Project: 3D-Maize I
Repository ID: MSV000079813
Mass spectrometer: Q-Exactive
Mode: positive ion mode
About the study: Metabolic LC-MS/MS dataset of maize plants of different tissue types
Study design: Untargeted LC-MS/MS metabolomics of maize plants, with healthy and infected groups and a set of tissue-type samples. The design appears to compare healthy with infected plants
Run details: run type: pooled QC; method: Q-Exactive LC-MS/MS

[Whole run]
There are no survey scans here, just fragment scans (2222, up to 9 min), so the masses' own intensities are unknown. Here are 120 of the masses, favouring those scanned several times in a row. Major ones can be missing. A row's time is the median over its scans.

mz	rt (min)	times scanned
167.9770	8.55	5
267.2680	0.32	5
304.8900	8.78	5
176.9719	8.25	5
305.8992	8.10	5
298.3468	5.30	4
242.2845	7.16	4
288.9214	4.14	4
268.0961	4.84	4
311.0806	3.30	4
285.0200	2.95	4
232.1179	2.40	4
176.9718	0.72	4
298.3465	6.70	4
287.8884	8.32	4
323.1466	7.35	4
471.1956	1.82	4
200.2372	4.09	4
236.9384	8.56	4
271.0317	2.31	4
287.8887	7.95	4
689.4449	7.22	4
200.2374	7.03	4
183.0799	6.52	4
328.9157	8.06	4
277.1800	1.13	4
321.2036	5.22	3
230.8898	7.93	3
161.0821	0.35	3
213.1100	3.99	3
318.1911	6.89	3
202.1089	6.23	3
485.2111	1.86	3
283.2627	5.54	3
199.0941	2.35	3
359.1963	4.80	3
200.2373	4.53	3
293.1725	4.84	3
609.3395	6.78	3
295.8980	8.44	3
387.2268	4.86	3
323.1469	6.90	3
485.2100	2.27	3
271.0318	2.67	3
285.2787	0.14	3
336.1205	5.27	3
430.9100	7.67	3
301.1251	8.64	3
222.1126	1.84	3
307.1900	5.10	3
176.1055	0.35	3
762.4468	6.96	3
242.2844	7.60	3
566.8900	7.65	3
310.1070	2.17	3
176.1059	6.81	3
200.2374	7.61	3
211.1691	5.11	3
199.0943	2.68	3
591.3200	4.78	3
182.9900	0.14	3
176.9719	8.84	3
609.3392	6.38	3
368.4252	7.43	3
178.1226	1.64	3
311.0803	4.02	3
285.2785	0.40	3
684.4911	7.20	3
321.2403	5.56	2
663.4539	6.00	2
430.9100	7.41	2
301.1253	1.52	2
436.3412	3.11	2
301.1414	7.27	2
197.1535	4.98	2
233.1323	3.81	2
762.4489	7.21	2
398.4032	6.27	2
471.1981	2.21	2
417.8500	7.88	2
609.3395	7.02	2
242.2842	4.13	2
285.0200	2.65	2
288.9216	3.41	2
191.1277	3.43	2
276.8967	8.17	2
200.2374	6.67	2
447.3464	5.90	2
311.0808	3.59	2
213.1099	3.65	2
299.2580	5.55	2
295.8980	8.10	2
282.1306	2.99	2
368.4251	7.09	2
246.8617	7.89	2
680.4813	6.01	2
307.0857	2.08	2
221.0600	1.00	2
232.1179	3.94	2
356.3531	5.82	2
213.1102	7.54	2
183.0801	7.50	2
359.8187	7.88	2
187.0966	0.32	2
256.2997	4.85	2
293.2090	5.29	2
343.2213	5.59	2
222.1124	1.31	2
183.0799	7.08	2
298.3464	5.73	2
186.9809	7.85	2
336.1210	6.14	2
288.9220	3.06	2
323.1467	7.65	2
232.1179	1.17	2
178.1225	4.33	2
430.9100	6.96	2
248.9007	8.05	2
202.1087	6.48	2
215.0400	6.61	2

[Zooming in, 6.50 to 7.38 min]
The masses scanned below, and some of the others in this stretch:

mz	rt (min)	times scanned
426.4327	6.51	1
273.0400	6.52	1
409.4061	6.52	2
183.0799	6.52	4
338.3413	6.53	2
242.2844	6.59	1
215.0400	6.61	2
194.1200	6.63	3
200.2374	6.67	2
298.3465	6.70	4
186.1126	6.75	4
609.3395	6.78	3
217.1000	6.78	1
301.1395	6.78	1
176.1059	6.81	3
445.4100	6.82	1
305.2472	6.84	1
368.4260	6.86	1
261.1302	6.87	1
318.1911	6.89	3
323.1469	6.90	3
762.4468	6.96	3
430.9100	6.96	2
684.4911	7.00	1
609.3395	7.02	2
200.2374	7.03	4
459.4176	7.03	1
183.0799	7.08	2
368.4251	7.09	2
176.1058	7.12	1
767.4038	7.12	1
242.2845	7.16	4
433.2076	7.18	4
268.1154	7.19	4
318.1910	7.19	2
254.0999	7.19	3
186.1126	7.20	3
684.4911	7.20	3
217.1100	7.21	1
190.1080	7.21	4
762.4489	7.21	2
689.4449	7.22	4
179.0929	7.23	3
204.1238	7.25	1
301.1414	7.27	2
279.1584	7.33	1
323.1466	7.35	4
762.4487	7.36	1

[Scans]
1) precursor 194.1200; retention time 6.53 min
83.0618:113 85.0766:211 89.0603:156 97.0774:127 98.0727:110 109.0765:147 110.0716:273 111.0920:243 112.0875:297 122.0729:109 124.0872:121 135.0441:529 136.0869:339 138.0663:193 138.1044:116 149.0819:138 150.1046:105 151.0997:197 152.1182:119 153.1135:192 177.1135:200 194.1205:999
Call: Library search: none. No formula scored well. Small ions: 89.0603 C4H9O2+. Commonly read as 89.0603 (polyethylene glycol unit), though other structures fit.

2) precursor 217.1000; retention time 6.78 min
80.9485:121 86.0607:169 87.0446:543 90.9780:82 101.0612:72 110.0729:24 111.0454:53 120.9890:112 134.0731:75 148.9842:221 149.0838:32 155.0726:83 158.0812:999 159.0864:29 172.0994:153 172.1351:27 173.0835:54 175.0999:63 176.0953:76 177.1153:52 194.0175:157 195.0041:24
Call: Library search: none. No formula scored well. Small ions: 87.0446 C4H7O2+, 86.0607 C4H8NO+.

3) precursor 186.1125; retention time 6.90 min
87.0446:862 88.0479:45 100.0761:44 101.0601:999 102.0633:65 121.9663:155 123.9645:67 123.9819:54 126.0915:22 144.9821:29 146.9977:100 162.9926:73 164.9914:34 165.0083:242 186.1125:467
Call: Ion formula probably C9H16NO3+. Another ion of the same compound would help confirm this. Confidence 0.86.
Peak formulas, by exact mass:
  87.0446 = C4H7O2+
  100.0761 = C5H10NO+
  101.0601 = C5H9O2+
  186.1125 = precursor

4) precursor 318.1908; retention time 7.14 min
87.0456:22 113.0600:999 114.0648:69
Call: C15H28NO6+; most likely C15H24O6 as [M+NH4]+. No structure assigned. Confidence 0.96.
Peak formulas, by exact mass:
  113.0600 = C6H9O2+
Candidates for C15H24O6 [M+NH4]+, with the chance of each:
  0.40 2-[2-(2-prop-2-enoyloxypropoxy)propoxy]propyl prop-2-enoate, C=CC(=O)OCC(C)OCC(C)OCC(C)OC(=O)C=C
  0.13 C=CC(=O)OCC(C)OCC(C)OC(C)COC(=O)C=C
  0.08 C=CC(=O)OC(C)COCC(C)OCC(C)OC(=O)C=C
  0.03 C=CC(=O)OCC(C)OC(C)COCC(C)OC(=O)C=C
  0.03 3-[3-(3-prop-2-enoyloxypropoxy)propoxy]propyl prop-2-enoate, C=CC(=O)OCCCOCCCOCCCOC(=O)C=C
  0.33 none of these

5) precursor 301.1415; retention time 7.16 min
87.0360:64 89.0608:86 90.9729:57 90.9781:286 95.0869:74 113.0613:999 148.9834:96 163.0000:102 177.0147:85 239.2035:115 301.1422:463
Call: Ion formula probably C16H22NaO4+. Another ion of the same compound would help confirm this.

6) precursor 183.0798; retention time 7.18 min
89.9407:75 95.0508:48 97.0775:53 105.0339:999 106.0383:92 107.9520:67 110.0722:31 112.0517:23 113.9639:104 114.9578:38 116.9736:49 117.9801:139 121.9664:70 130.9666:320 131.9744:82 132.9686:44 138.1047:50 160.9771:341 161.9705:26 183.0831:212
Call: Tentatively Benzophenone, O=C(c1ccccc1)c1ccccc1 (C13H10O, [M+H]+). Confidence 0.65.
Peak formulas, by exact mass:
  105.0339 = C7H5O+
  183.0831 = precursor
Candidates for C13H10O [M+H]+, with the chance of each:
  0.65 Benzophenone, O=C(c1ccccc1)c1ccccc1
  0.06 1-phenylhepta-3,5-diyn-1-one, CC#CC#CCC(=O)c1ccccc1
  0.29 none of these

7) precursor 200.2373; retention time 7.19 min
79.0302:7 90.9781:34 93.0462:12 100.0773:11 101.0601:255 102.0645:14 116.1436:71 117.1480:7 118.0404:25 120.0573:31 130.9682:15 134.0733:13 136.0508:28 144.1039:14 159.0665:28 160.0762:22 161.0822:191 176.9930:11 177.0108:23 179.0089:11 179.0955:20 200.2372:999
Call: Ion formula probably C13H30N+. The call may need more than this one scan.

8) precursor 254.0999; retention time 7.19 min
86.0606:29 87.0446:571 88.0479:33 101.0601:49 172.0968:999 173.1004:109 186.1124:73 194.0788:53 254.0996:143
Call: Tentatively 2-[acetyl(2-acetyloxyethyl)amino]ethyl acetate, CC(=O)OCCN(CCOC(C)=O)C(C)=O (C10H17NO5, [M+Na]+). Confidence 0.65. Likely class: Carboxylic acids and derivatives.
Peak formulas, by exact mass:
  87.0446 = C4H7O2+
  101.0601 = C5H9O2+
  172.0968 = C8H14NO3+
  186.1124 = C9H16NO3+
  194.0788 = C8H13NNaO3+
  254.0996 = precursor
Candidates for C10H17NO5 [M+Na]+, with the chance of each:
  0.65 2-[acetyl(2-acetyloxyethyl)amino]ethyl acetate, CC(=O)OCCN(CCOC(C)=O)C(C)=O
  0.35 none of these

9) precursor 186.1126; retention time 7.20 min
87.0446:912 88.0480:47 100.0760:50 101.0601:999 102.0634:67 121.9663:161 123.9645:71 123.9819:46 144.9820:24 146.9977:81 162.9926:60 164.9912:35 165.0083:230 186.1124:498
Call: Ion formula probably C9H16NO3+. Another ion of the same compound would help confirm this. Confidence 0.83.
Peak formulas, by exact mass:
  87.0446 = C4H7O2+
  100.0760 = C5H10NO+
  101.0601 = C5H9O2+
  186.1124 = precursor

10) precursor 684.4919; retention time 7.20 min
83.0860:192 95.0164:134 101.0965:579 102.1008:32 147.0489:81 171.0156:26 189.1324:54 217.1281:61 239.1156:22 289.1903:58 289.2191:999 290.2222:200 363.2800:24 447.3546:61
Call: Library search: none. No formula scored well. Small ions: 101.0965 C6H13O+, 83.0860 C6H11+.

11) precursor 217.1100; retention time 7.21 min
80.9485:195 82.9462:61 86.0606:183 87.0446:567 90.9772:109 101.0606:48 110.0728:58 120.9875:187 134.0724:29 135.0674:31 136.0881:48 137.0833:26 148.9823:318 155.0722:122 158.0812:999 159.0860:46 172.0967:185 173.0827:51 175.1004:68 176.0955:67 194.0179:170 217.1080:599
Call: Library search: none. No formula scored well. Small ions: 173.0827 C9H9N4+, 86.0606 C4H8NO+.

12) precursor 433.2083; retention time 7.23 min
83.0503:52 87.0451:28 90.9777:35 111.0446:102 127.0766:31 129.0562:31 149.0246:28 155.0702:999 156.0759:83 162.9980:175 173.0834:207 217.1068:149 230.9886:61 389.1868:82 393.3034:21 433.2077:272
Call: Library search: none. No formula scored well. Small ions: 155.0702 C8H11O3+, 111.0446 C6H7O2+.

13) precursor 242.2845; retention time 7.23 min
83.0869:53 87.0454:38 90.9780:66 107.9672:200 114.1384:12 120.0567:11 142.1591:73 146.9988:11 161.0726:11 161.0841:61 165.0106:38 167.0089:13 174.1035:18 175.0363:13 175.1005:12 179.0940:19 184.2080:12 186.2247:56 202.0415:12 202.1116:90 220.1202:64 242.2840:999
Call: Ion formula probably C16H36N+.

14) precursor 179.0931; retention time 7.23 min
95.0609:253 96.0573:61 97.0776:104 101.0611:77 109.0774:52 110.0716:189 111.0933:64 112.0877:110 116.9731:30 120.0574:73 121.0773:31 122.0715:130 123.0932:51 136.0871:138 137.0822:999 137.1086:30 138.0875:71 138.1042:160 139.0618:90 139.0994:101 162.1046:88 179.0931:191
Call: C8H11N4O+; most likely C8H10N4O as [M+H]+. No structure assigned. Confidence 0.83.
Peak formulas, by exact mass:
  95.0609 = C5H7N2+
  110.0716 = C5H8N3+
  112.0877 = C5H10N3+
  122.0715 = C6H8N3+
  136.0871 = C7H10N3+
  137.0822 = C6H9N4+
  139.0618 = C5H7N4O+
  179.0931 = precursor

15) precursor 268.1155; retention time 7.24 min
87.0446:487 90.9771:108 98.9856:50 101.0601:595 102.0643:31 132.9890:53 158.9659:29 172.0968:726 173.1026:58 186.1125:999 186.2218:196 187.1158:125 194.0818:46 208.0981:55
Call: C11H19NNaO5+; most likely C11H19NO5 as [M+Na]+. No structure assigned. Confidence 0.85. Likely class: Carboxylic acids and derivatives. Another ion of the same compound would help confirm this.
Peak formulas, by exact mass:
  87.0446 = C4H7O2+
  101.0601 = C5H9O2+
  172.0968 = C8H14NO3+
  186.1125 = C9H16NO3+
  194.0818 = C10H12NO3+
  208.0981 = C11H14NO3+

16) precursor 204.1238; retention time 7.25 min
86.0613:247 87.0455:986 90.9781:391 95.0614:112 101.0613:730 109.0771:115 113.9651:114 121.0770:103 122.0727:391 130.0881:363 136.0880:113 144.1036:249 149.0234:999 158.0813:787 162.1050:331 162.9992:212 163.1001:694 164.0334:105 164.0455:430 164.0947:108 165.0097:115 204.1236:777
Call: Ion formula probably C9H18NO4+. Some main peaks are unassigned, so the spectrum may be mixed.

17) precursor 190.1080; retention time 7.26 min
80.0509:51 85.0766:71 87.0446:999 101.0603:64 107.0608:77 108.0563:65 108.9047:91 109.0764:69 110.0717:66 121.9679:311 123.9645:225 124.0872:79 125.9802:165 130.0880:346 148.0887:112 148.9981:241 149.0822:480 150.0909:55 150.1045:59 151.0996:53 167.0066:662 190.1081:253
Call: Ion formula probably C8H16NO4+. The call may need more than this one scan. Some main peaks are unassigned, so the spectrum may be mixed.

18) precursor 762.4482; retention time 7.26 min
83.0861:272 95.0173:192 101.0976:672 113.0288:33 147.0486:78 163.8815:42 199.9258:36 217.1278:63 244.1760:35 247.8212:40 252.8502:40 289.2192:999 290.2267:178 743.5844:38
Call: Ion formula probably C40H70KNO8P+. Another ion of the same compound would help confirm this.

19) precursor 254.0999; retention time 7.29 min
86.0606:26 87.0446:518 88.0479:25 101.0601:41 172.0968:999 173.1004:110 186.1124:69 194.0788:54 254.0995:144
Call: Tentatively 2-[acetyl(2-acetyloxyethyl)amino]ethyl acetate, CC(=O)OCCN(CCOC(C)=O)C(C)=O (C10H17NO5, [M+Na]+). Confidence 0.65. Likely class: Carboxylic acids and derivatives.
Peak formulas, by exact mass:
  87.0446 = C4H7O2+
  101.0601 = C5H9O2+
  172.0968 = C8H14NO3+
  186.1124 = C9H16NO3+
  194.0788 = C8H13NNaO3+
  254.0995 = precursor
Candidates for C10H17NO5 [M+Na]+, with the chance of each:
  0.65 2-[acetyl(2-acetyloxyethyl)amino]ethyl acetate, CC(=O)OCCN(CCOC(C)=O)C(C)=O
  0.35 none of these

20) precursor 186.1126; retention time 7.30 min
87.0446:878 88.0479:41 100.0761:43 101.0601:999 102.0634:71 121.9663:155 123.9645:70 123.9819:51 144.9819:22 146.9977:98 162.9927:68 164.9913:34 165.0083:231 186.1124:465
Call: Ion formula probably C9H16NO3+. Another ion of the same compound would help confirm this. Confidence 0.83.
Peak formulas, by exact mass:
  87.0446 = C4H7O2+
  100.0761 = C5H10NO+
  101.0601 = C5H9O2+
  186.1124 = precursor

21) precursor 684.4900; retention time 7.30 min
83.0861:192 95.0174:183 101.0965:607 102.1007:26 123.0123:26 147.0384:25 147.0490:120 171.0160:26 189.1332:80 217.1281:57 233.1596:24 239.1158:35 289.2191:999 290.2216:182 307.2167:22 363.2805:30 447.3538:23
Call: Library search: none. No formula scored well. Small ions: 101.0965 C6H13O+, 83.0861 C6H11+.

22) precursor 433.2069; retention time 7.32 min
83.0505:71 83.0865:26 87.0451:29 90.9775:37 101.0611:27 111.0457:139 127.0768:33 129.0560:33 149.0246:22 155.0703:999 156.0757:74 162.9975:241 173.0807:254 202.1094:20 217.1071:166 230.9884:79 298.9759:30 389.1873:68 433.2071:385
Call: Tentatively 1,4,7,14,17,20-hexaoxacyclohexacosane-8,13,21,26-tetrone, O=C1CCCCC(=O)OCCOCCOC(=O)CCCCC(=O)OCCOCCO1 (C20H32O10, [M+H]+). Confidence 0.60. Likely class: Carboxylic acids and derivatives. This scan alone may not settle the call.
Peak formulas, by exact mass:
  155.0703 = C8H11O3+
  173.0807 = C8H13O4+
  217.1071 = C10H17O5+
  433.2071 = precursor
Candidates for C20H32O10 [M+H]+, with the chance of each:
  0.60 1,4,7,14,17,20-hexaoxacyclohexacosane-8,13,21,26-tetrone, O=C1CCCCC(=O)OCCOCCOC(=O)CCCCC(=O)OCCOCCO1
  0.40 none of these

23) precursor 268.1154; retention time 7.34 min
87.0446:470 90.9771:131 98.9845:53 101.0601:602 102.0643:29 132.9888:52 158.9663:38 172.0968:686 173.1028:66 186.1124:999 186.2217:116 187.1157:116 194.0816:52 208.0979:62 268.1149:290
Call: C11H19NNaO5+; most likely C11H19NO5 as [M+Na]+. No structure assigned. Confidence 0.84. Likely class: Carboxylic acids and derivatives. Another ion of the same compound would help confirm this.
Peak formulas, by exact mass:
  87.0446 = C4H7O2+
  101.0601 = C5H9O2+
  172.0968 = C8H14NO3+
  186.1124 = C9H16NO3+
  194.0816 = C10H12NO3+
  208.0979 = C11H14NO3+
  268.1149 = precursor

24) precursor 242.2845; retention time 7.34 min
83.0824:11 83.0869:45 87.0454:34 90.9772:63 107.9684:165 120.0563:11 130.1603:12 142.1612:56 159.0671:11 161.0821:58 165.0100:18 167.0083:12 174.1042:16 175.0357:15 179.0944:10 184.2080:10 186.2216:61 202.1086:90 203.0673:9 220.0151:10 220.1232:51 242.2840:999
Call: Ion formula probably C16H36N+.

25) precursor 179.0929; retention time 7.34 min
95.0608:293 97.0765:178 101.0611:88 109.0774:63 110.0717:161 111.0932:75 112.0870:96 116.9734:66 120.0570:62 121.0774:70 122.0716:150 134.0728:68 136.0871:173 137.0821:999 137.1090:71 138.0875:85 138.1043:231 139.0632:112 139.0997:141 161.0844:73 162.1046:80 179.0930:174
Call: Ion formula probably C8H11N4O+. The call may need more than this one scan. Confidence 0.73.
Peak formulas, by exact mass:
  95.0608 = C5H7N2+
  97.0765 = C5H9N2+
  110.0717 = C5H8N3+
  112.0870 = C5H10N3+
  122.0716 = C6H8N3+
  136.0871 = C7H10N3+
  137.0821 = C6H9N4+
  179.0930 = precursor

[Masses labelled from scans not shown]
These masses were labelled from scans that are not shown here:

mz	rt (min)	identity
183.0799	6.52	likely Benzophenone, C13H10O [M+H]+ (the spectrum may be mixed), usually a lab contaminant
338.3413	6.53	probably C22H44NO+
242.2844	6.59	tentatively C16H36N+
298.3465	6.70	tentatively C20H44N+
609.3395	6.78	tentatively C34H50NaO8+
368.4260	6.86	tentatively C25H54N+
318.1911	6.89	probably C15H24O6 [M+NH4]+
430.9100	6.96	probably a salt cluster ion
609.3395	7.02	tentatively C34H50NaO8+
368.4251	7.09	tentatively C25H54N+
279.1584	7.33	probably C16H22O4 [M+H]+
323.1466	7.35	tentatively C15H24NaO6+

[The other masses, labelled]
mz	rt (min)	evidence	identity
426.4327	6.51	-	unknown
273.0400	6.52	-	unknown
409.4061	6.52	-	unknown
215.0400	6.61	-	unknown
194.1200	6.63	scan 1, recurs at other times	unknown (perhaps background, or a peak's tail)
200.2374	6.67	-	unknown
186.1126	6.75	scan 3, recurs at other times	tentatively C9H16NO3+ (perhaps background, or a peak's tail)
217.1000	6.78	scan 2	unknown
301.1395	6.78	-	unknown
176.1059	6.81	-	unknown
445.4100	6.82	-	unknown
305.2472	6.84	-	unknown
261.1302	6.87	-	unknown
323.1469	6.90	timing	probably [M+Na]+ of the molecule that gives 318.1911 (C15H24O6)
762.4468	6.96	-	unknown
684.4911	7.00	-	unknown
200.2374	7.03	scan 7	tentatively C13H30N+
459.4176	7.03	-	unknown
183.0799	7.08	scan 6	tentatively Benzophenone, C13H10O [M+H]+, usually a lab contaminant
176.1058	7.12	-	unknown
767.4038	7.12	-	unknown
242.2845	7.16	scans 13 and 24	tentatively C16H36N+
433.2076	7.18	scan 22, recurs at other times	tentatively 1,4,7,14,17,20-hexaoxacyclohexacosane-8,13,21,26-tetrone, C20H32O10 [M+H]+, usually a lab contaminant (perhaps background, or a peak's tail)
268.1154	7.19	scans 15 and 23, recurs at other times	probably C11H19NO5 [M+Na]+ (perhaps background, or a peak's tail)
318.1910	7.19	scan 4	probably C15H24O6 [M+NH4]+
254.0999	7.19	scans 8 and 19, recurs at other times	tentatively 2-[acetyl(2-acetyloxyethyl)amino]ethyl acetate, C10H17NO5 [M+Na]+, usually a lab contaminant (perhaps background, or a peak's tail)
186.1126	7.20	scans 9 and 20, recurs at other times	tentatively C9H16NO3+ (perhaps background, or a peak's tail)
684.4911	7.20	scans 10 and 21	unknown
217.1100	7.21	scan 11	unknown
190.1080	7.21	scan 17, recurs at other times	tentatively C8H16NO4+ (the spectrum may be mixed) (perhaps background, or a peak's tail)
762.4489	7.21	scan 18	tentatively C40H70KNO8P+
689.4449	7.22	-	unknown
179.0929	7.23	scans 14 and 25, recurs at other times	probably C8H10N4O [M+H]+ (perhaps background, or a peak's tail)
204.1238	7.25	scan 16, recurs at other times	tentatively C9H18NO4+ (the spectrum may be mixed) (perhaps background, or a peak's tail)
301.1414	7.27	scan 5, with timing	probably [M+Na]+ of the molecule that gives 279.1584 (C16H22O4)
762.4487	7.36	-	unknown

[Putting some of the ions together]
- At 6.89 min, 2 masses probably come from one molecule, C15H24O6: 318.1911 [M+NH4]+ and 323.1469 [M+Na]+.
- At 7.33 min, 2 masses probably come from one molecule, C16H22O4: 279.1584 [M+H]+ and 301.1414 [M+Na]+.